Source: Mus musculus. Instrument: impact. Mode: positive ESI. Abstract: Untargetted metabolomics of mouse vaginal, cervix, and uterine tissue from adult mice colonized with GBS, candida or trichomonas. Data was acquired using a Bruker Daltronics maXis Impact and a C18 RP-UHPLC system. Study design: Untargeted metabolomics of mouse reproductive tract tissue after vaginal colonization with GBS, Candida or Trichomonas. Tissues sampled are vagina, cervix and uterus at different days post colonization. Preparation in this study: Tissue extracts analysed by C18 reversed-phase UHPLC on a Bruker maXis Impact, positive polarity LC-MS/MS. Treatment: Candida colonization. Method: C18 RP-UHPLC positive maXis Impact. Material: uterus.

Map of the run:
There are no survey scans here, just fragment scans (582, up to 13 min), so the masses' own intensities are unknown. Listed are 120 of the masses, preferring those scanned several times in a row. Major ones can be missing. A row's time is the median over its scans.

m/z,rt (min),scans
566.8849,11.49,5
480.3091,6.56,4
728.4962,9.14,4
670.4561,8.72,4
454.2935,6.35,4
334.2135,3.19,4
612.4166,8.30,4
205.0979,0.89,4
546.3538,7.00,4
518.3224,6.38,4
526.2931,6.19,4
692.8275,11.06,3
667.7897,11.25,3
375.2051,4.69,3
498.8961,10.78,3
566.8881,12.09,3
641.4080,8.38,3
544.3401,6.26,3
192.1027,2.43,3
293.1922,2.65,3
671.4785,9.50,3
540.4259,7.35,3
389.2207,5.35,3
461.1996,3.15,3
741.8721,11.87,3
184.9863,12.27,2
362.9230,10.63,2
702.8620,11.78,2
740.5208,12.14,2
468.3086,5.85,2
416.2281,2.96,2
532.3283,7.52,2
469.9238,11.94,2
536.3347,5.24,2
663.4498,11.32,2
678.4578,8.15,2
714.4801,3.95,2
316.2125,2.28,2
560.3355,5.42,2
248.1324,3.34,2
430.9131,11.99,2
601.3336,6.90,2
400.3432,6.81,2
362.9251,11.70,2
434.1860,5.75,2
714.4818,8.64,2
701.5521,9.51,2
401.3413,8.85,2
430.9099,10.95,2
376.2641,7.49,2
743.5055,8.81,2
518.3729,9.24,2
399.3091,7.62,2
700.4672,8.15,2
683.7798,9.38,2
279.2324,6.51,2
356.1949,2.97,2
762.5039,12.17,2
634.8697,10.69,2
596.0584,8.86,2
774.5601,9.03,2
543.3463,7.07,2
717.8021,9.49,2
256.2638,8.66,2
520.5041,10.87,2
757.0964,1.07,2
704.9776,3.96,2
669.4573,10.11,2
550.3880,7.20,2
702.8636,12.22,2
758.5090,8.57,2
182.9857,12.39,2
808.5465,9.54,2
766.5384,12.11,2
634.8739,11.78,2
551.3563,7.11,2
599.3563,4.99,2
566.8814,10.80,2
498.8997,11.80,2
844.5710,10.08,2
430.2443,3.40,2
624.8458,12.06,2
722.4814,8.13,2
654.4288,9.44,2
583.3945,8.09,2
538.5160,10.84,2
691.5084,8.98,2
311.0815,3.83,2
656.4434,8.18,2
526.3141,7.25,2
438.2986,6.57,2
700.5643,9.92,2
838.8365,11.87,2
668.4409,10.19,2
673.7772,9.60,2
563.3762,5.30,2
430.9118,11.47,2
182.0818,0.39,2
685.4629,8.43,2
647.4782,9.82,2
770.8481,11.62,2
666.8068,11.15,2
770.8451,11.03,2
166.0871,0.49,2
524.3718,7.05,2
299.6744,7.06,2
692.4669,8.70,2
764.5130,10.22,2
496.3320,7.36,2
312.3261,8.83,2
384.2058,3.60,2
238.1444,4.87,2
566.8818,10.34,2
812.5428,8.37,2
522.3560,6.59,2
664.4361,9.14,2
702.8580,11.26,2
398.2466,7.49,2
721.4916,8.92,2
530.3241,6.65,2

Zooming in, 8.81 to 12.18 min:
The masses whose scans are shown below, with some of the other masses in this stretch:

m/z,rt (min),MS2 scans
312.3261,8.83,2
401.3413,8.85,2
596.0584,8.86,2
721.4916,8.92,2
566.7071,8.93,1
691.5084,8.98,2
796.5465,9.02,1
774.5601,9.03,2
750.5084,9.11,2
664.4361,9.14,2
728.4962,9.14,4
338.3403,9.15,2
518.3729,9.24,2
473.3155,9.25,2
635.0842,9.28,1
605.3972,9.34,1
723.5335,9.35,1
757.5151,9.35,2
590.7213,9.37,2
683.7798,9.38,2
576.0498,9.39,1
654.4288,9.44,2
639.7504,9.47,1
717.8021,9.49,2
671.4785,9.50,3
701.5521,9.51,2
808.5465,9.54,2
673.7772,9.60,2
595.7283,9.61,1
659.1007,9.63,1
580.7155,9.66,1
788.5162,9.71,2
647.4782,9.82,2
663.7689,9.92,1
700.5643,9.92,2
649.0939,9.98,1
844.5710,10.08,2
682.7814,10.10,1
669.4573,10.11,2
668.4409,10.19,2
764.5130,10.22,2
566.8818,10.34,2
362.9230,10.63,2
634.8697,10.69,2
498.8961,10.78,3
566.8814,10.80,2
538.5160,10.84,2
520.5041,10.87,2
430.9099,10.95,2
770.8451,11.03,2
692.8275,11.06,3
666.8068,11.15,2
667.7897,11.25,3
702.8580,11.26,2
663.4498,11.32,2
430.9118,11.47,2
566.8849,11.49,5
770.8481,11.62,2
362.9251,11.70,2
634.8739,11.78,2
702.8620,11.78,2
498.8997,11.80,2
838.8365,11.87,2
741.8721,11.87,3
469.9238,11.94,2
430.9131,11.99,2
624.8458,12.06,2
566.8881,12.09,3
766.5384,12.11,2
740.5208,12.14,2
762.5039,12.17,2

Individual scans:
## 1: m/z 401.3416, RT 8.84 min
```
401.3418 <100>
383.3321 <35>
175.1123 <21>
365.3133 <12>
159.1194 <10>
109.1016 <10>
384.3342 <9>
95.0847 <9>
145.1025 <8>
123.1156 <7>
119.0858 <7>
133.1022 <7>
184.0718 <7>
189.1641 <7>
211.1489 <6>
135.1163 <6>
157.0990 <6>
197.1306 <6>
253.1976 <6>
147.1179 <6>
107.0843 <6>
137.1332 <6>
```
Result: Composition C27H45O2+; not identified further.

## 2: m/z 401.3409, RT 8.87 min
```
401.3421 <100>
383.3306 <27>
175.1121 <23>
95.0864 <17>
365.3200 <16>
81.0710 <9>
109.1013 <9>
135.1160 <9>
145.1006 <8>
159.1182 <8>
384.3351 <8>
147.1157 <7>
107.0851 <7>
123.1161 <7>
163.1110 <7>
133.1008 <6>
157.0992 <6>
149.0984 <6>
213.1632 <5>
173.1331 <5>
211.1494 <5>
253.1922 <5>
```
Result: Composition C27H45O2+; not identified further. Likely class: Steroids and steroid derivatives.
Annotated peaks:
81.0710: C6H9+
95.0864: C7H11+
107.0851: C8H11+
109.1013: C8H13+
133.1008: C10H13+
159.1182: C12H15+
173.1331: C13H17+
175.1121: C12H15O+
211.1494: C16H19+
365.3200: C27H41+ (2 H2O lost)
383.3306: C27H43O+ (H2O lost)
401.3421: precursor

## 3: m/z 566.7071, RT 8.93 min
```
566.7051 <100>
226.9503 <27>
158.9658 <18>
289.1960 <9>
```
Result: Likely inorganic or metal-containing ion. This scan alone may not settle the call.

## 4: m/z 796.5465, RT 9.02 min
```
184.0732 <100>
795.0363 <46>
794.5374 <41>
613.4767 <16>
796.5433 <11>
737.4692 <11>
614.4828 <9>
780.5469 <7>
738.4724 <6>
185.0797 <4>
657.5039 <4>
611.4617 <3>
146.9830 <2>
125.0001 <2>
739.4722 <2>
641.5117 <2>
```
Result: Best ion formula, uncertain: C42H80NNaO9P+. Likely class: Glycerophospholipids. This ion alone may not settle the call.
Annotated peaks:
185.0797: C7H14NaO4+
738.4724: C38H70NNaO9P+ (C4H10 lost)
796.5433: precursor

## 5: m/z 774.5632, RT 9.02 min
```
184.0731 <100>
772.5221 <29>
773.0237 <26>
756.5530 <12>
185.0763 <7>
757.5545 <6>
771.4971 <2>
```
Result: C42H81NO9P+; most likely C42H80NO9P as [M+H]+. No structure assigned. Likely class: Glycerophospholipids. This scan alone may not settle the call.
Annotated peaks:
184.0731: C5H15NO4P+
756.5530: C42H79NO8P+ (H2O lost)

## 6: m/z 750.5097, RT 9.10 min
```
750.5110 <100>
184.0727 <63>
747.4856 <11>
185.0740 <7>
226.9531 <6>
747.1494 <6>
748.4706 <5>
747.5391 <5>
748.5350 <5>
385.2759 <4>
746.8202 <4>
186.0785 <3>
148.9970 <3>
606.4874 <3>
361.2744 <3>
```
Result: phosphatidylcholine; PC 34:6; C42H72NO8P; [M+H]+.
Annotated peaks:
361.2744: C23H37O3+
385.2759: C25H37O3+
750.5110: precursor

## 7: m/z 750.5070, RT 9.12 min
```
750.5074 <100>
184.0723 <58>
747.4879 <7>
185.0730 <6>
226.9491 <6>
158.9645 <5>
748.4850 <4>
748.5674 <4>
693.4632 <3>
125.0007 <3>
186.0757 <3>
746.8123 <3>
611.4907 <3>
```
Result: Best ion formula, uncertain: C42H73NO8P+. This scan alone may not settle the call.

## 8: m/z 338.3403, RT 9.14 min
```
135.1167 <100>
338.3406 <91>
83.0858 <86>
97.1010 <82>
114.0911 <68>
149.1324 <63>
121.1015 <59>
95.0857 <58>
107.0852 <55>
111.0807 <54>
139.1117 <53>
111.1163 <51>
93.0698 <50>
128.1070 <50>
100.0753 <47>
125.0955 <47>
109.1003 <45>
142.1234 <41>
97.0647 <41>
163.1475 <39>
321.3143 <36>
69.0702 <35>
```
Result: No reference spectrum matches. Candidate ion formulas, none certain: C22H44NO+, score 0.82. Top candidate: [M+H]+ of C22H43NO. Assuming C22H44NO+: fragments: 149.1324 C11H17+, 142.1234 C8H16NO+, 139.1117 C9H15O+, 135.1167 C10H15+, 128.1070 C7H14NO+, 121.1015 C9H13+, 114.0911 C6H12NO+, 111.0807 C7H11O+, 107.0852 C8H11+, 100.0753 C5H10NO+, 97.1010 C7H13+, 97.0647 C6H9O+, 95.0857 C7H11+, 93.0698 C7H9+, 83.0858 C6H11+, 69.0702 C5H9+. Mass differences fit NH3 to 321.3143.

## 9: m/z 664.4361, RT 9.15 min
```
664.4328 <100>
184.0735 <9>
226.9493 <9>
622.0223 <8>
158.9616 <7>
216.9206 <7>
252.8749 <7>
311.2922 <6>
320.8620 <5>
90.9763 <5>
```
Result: Level 4: C37H63NO7P+.
Annotated peaks:
184.0735: C5H15NO4P+
664.4328: precursor

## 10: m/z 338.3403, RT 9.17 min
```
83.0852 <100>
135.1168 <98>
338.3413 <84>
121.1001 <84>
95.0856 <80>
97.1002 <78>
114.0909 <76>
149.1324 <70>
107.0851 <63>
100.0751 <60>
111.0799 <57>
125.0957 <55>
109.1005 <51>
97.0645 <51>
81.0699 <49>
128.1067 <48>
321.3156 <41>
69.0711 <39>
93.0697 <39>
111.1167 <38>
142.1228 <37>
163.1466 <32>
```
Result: C22H44NO+; most likely C22H43NO as [M+H]+. No structure assigned. Likely class: Fatty Acyls.
Annotated peaks:
69.0711: C5H9+
81.0699: C6H9+
83.0852: C6H11+
93.0697: C7H9+
95.0856: C7H11+
97.0645: C6H9O+
100.0751: C5H10NO+
107.0851: C8H11+
111.1167: C8H15+
114.0909: C6H12NO+
125.0957: C8H13O+
128.1067: C7H14NO+
135.1168: C10H15+
142.1228: C8H16NO+
149.1324: C11H17+
321.3156: C22H41O+ (NH3 lost)
338.3413: precursor

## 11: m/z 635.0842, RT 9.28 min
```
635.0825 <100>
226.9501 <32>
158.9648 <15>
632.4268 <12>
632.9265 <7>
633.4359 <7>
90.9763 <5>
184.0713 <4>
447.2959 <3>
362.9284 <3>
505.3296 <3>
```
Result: Likely inorganic or metal-containing ion.

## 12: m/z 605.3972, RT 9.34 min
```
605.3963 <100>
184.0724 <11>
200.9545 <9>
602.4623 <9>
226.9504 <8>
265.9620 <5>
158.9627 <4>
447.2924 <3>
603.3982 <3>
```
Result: Best ion formula, uncertain: C30H58N2O8P+. This scan alone may not settle the call.

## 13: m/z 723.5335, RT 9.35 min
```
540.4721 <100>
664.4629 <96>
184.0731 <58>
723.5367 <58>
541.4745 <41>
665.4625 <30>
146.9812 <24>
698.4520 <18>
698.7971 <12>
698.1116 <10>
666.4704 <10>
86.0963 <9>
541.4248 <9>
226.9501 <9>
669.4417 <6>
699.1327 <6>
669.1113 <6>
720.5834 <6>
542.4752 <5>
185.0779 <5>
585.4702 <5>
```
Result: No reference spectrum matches. Formula: undetermined. Mass differences fit C3H9N to 664.4629. Fragments with one fitting formula: 86.0963 C5H12N+.

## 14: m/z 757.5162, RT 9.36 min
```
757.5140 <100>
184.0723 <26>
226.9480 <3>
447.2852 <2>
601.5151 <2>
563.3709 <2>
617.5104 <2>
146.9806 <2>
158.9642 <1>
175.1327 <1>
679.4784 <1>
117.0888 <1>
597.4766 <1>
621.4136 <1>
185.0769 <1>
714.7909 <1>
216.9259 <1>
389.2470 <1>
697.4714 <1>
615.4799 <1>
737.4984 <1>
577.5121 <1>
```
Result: Best ion formula, uncertain: C40H74N2O9P+. This scan alone may not settle the call.

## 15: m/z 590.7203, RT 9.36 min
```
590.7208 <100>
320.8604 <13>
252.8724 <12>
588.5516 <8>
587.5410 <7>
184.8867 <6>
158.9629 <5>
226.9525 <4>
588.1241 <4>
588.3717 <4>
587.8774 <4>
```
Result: Likely inorganic or metal-containing ion.

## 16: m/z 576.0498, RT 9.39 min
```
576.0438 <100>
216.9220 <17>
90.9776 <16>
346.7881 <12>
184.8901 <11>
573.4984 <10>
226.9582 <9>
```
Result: Likely inorganic or metal-containing ion.

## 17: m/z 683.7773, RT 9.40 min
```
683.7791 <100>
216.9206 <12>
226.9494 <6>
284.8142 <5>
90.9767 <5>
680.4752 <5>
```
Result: Likely inorganic or metal-containing ion.

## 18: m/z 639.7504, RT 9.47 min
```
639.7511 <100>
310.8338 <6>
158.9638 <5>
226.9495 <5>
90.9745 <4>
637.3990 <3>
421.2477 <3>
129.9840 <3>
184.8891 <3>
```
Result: Likely inorganic or metal-containing ion.

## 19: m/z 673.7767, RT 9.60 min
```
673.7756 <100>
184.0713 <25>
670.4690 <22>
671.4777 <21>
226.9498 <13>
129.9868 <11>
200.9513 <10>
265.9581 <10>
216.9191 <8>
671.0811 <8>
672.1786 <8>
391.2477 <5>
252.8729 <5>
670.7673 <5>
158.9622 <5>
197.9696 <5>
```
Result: Likely inorganic or metal-containing ion. This scan alone may not settle the call.

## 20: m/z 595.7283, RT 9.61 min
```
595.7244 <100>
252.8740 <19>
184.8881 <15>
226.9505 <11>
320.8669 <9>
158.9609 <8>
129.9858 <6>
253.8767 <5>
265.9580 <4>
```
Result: Likely inorganic or metal-containing ion.

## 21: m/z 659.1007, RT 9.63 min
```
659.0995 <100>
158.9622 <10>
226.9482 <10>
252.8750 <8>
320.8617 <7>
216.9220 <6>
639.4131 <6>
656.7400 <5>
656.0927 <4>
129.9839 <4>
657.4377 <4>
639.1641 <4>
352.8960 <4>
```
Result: Likely inorganic or metal-containing ion.

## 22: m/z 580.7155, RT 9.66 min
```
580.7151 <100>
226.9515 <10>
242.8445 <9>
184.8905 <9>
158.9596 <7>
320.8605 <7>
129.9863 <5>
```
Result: Likely inorganic or metal-containing ion.

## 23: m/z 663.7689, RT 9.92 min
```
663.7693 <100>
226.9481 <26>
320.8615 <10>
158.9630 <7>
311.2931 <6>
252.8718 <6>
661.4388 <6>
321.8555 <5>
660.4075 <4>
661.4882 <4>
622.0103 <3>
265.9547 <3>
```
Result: Likely inorganic or metal-containing ion.

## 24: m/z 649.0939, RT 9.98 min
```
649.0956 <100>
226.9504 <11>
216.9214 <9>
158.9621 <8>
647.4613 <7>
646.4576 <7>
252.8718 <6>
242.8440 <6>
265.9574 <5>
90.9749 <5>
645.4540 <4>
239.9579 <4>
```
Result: Likely inorganic or metal-containing ion.

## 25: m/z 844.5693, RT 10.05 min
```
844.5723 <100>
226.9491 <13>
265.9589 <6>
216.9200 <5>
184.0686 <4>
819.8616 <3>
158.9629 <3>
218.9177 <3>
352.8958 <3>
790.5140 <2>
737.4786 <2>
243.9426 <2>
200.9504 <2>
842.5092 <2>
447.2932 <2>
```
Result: Best ion formula, uncertain: C45H83NO11P+. This scan alone may not settle the call.

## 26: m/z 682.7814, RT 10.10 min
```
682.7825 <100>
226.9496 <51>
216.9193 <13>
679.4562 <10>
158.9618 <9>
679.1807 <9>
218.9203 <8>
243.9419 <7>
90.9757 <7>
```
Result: Likely inorganic or metal-containing ion.

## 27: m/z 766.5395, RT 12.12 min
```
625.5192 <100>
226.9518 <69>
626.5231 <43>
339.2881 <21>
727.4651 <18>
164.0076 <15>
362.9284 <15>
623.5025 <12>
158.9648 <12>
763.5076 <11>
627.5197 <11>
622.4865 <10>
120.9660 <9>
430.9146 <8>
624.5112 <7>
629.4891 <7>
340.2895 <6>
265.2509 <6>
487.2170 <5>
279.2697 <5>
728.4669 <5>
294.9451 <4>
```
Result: [M+H]+ of PE 38:5, C43H76NO8P (rule-based lipid annotation).
Annotated peaks:
279.2697: C19H35O+
623.5025: C34H72O7P+

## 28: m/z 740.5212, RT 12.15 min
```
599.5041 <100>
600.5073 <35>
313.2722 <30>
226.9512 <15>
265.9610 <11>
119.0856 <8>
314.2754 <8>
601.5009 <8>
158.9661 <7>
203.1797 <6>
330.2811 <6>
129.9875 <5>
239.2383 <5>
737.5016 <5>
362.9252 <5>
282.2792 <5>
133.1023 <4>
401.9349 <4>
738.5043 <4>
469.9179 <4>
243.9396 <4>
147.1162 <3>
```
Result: Level 3: PE 36:4 | C41H74NO8P | [M+H]+.
Annotated peaks:
119.0856: C9H11+
133.1023: C10H13+
203.1797: C15H23+
239.2383: C16H31O+
282.2792: C18H36NO+
330.2811: C22H36NO+
599.5041: C39H67O4+

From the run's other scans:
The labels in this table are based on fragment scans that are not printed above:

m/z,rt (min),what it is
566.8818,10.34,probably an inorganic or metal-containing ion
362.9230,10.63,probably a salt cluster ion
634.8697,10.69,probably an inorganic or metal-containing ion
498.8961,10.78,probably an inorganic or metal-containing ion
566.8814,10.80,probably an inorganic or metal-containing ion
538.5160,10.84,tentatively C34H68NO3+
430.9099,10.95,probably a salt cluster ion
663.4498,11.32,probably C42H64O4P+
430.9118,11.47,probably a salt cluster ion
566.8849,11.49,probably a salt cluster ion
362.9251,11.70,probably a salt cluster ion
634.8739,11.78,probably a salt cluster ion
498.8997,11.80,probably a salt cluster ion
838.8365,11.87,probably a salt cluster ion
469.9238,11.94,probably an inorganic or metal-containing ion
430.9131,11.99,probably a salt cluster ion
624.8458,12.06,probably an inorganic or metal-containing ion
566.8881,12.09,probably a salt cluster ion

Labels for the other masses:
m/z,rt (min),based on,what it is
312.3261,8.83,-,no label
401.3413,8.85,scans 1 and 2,probably C27H45O2+
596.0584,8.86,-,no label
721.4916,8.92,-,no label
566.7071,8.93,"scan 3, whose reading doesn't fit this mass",no label
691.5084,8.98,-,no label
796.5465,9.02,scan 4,tentatively C42H80NNaO9P+
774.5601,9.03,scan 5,probably C42H80NO9P [M+H]+
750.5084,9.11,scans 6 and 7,"PC 34:6, C42H72NO8P [M+H]+"
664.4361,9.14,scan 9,C37H63NO7P+
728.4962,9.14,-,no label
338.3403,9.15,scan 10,probably C22H43NO [M+H]+
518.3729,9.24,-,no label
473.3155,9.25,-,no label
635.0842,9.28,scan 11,probably an inorganic or metal-containing ion
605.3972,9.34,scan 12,tentatively C30H58N2O8P+
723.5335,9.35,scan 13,no label
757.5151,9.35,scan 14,tentatively C40H74N2O9P+
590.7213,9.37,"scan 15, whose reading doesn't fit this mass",no label
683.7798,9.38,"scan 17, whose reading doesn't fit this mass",no label
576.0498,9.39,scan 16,probably an inorganic or metal-containing ion
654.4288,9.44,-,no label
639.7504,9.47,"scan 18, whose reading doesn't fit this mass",no label
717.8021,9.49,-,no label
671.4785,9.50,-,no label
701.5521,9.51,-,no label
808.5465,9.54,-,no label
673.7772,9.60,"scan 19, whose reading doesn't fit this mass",no label
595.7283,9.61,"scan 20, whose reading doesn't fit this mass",no label
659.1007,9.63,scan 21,probably an inorganic or metal-containing ion
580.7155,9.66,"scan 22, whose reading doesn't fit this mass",no label
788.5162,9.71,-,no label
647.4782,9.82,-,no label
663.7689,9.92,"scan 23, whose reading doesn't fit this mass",no label
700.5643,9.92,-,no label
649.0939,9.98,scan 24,probably an inorganic or metal-containing ion
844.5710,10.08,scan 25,tentatively C45H83NO11P+
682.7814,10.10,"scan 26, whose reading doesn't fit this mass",no label
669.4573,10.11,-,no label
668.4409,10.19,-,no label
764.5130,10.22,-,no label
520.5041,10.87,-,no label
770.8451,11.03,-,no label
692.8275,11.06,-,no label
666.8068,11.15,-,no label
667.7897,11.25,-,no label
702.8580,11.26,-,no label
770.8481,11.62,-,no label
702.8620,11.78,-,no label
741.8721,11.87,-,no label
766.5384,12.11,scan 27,"PE 38:5, C43H76NO8P [M+H]+"
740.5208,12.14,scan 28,"PE 36:4, C41H74NO8P [M+H]+"
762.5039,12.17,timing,probably [M+Na]+ of the molecule that gives 740.5208 (PE 36:4)

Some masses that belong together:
- At 12.14 min, 2 masses probably come from one molecule, PE 36:4 (C41H74NO8P): 740.5208 [M+H]+ and 762.5039 [M+Na]+.